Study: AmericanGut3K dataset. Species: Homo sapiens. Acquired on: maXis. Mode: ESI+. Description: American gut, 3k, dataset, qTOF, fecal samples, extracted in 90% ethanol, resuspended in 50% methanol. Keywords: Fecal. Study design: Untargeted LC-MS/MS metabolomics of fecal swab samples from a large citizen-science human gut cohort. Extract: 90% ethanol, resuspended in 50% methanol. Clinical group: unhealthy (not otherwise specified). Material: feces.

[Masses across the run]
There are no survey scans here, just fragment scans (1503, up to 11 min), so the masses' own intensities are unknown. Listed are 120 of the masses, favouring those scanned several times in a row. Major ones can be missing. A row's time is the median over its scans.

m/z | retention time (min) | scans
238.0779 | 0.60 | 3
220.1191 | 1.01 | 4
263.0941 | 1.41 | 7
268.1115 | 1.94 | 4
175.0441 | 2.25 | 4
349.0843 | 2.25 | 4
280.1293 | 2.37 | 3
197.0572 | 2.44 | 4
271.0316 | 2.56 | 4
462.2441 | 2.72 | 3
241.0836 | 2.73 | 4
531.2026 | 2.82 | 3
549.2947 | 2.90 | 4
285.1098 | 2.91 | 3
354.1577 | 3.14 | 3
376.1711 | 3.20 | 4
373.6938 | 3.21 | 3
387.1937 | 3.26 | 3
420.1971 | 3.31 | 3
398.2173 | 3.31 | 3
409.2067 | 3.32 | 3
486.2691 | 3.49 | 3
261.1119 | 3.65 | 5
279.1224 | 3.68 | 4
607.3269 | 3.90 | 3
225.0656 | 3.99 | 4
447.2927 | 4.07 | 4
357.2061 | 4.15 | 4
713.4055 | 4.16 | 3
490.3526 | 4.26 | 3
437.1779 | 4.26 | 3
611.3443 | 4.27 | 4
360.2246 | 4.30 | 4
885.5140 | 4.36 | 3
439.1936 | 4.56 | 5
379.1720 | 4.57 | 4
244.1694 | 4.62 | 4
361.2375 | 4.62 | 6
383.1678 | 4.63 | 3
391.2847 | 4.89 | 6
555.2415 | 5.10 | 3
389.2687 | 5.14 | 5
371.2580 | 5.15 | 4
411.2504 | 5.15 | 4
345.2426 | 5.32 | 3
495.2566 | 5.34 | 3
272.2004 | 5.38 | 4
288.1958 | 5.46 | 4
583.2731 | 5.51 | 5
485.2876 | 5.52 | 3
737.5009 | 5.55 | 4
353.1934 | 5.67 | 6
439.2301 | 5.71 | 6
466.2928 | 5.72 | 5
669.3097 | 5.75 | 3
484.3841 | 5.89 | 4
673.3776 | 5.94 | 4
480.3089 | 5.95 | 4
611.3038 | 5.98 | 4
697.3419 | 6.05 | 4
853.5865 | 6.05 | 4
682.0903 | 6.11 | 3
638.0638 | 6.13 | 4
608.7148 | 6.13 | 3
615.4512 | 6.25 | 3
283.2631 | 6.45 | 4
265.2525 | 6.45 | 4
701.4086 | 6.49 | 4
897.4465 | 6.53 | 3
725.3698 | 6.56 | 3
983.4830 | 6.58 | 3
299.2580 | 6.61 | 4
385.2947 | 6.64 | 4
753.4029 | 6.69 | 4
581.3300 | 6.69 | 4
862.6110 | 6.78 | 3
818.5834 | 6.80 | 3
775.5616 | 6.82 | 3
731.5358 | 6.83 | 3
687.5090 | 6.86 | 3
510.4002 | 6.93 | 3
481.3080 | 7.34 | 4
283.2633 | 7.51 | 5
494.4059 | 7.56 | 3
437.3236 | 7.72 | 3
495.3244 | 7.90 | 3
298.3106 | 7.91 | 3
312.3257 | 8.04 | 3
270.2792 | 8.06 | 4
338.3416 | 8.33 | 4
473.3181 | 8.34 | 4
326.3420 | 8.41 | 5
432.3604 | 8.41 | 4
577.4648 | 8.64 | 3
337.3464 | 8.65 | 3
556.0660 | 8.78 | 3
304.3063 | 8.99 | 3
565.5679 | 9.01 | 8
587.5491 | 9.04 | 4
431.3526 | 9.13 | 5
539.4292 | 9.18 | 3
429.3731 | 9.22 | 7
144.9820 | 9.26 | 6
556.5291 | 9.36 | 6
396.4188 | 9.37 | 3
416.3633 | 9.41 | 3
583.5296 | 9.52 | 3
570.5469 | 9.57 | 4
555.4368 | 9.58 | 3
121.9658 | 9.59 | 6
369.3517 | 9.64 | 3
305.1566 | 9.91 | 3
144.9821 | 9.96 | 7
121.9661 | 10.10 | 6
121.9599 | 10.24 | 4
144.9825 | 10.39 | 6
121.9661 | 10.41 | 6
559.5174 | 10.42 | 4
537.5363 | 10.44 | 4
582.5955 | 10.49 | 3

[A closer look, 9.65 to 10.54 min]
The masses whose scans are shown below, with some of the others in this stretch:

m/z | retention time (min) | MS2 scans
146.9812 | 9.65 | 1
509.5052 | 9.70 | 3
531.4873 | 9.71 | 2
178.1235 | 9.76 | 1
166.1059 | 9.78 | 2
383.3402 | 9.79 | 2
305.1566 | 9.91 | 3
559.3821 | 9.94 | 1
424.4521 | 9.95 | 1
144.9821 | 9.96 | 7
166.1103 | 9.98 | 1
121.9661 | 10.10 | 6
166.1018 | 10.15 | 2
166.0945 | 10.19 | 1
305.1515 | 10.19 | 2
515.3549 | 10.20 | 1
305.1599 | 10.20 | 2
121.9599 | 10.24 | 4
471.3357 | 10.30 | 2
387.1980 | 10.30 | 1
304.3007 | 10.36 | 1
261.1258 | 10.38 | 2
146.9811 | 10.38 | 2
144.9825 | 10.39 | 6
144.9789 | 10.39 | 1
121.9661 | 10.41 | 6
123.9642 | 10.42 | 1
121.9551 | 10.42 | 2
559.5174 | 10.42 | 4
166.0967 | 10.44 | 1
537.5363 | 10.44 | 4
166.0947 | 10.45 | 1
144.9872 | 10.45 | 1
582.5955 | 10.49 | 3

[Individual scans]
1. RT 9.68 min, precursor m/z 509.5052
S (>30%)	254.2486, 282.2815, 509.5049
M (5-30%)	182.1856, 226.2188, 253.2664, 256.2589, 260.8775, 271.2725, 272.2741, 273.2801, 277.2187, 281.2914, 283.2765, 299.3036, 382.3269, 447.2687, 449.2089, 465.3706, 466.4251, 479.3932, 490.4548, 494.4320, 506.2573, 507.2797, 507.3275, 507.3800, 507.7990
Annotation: Best ion formula, uncertain: C32H65N2O2+. A better scan would help confirm this.

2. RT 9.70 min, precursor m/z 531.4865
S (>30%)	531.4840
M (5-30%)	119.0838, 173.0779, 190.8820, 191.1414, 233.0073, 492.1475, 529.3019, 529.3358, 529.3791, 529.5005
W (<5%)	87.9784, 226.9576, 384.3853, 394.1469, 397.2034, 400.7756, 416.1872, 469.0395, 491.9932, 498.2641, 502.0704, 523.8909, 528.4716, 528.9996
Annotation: Best ion formula, uncertain: C32H64N2NaO2+. Another ion of the same compound would help confirm this.

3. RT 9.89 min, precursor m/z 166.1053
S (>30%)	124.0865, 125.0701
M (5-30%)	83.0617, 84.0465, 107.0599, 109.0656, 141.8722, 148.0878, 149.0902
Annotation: No confident formula. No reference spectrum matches.

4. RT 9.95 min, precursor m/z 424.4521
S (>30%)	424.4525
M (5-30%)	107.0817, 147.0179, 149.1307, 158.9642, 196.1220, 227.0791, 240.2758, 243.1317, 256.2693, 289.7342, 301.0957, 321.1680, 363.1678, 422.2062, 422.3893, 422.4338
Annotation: Best ion formula, uncertain: C28H58NO+. A better scan would help confirm this.

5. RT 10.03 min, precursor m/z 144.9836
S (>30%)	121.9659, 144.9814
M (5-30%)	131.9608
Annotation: Best ion formula, uncertain: C5H2N2NaS+. A better scan would help confirm this. Much of the strong signal is not assigned to this ion.

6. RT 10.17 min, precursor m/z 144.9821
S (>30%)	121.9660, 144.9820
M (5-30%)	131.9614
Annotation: Likely inorganic or metal-containing ion. Confidence 0.80.

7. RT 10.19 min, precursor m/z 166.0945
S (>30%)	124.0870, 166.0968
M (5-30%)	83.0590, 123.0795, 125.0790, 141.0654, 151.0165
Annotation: Low-mass fragments fit 124.0870 C6H10N3+. No confident formula. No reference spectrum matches.

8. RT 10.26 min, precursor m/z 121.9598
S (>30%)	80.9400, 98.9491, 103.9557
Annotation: Likely inorganic or metal-containing ion. Confidence 0.80.

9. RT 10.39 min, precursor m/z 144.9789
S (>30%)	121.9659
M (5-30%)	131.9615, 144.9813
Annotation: Likely inorganic or metal-containing ion. A better scan would help confirm this. Confidence 0.78.

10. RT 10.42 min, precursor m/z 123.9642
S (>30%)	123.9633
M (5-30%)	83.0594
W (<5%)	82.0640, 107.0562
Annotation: Likely inorganic or metal-containing ion. A better scan would help confirm this. Confidence 0.68.

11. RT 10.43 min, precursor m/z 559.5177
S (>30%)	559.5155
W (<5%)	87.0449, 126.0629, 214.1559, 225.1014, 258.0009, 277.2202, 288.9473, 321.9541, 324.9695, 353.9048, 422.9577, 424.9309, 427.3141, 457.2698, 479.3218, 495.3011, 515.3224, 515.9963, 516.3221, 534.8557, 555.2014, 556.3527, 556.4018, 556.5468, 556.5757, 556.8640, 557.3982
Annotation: Best ion formula, uncertain: C34H68N2NaO2+. Another ion of the same compound would help confirm this.

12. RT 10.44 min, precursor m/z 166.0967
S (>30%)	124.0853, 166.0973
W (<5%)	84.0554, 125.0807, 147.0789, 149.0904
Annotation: Mass differences fit C2H2O to 124.0853. Low-mass fragments fit 84.0554 C3H6N3+. No confident formula. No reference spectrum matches.

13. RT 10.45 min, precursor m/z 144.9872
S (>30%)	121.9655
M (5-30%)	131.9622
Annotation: Likely inorganic or metal-containing ion. Confidence 0.80.

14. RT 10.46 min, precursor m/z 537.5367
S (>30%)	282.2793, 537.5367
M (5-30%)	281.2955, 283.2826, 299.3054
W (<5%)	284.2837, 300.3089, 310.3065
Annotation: Likely formula C34H68N2O2 ([M+H]+, ion C34H69N2O2+). A better scan would help confirm this. Confidence 0.92.
Chance of each structure for C34H68N2O2 [M+H]+: N-[2-(hexadecanoylamino)ethyl]hexadecanamide, CCCCCCCCCCCCCCCC(=O)NCCNC(=O)CCCCCCCCCCCCCCC (45%) | none of these (55%)
Peaks: m/z 282.2793 C18H36NO+ | m/z 299.3054 C18H39N2O+ | m/z 537.5367 C34H69N2O2+ precursor

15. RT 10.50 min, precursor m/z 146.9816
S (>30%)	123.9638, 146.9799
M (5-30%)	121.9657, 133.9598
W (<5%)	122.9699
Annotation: Likely inorganic or metal-containing ion. Confidence 0.80.

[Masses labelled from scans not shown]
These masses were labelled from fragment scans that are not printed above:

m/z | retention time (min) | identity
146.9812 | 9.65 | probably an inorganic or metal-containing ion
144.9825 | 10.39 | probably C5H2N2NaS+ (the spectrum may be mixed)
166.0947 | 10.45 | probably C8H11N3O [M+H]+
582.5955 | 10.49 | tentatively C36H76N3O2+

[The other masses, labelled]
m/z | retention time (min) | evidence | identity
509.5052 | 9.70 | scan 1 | tentatively C32H65N2O2+
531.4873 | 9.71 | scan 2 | tentatively C32H64N2NaO2+
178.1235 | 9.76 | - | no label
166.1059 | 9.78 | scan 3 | no label
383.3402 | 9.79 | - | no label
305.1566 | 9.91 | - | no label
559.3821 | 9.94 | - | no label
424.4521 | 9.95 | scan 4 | tentatively C28H58NO+
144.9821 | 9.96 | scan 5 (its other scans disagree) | tentatively C5H2N2NaS+ (the spectrum may be mixed)
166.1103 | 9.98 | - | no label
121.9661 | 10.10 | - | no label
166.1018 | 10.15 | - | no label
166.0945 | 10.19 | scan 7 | no label
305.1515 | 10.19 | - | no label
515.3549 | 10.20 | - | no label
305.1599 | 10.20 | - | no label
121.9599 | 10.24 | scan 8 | probably an inorganic or metal-containing ion
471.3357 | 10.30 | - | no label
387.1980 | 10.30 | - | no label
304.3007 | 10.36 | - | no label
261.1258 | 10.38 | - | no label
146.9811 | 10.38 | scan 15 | probably an inorganic or metal-containing ion
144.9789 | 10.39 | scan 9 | probably an inorganic or metal-containing ion
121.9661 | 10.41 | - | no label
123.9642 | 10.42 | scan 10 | probably an inorganic or metal-containing ion
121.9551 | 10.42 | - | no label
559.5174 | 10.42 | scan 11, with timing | probably [M+Na]+ of the molecule that gives 537.5363 (C34H68N2O2)
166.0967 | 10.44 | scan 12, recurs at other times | no label (perhaps background, or a peak's tail)
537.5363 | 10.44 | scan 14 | probably C34H68N2O2 [M+H]+
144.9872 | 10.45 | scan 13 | probably an inorganic or metal-containing ion

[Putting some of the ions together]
- At 10.44 min, 2 masses probably come from one molecule, C34H68N2O2: 537.5363 [M+H]+ and 559.5174 [M+Na]+.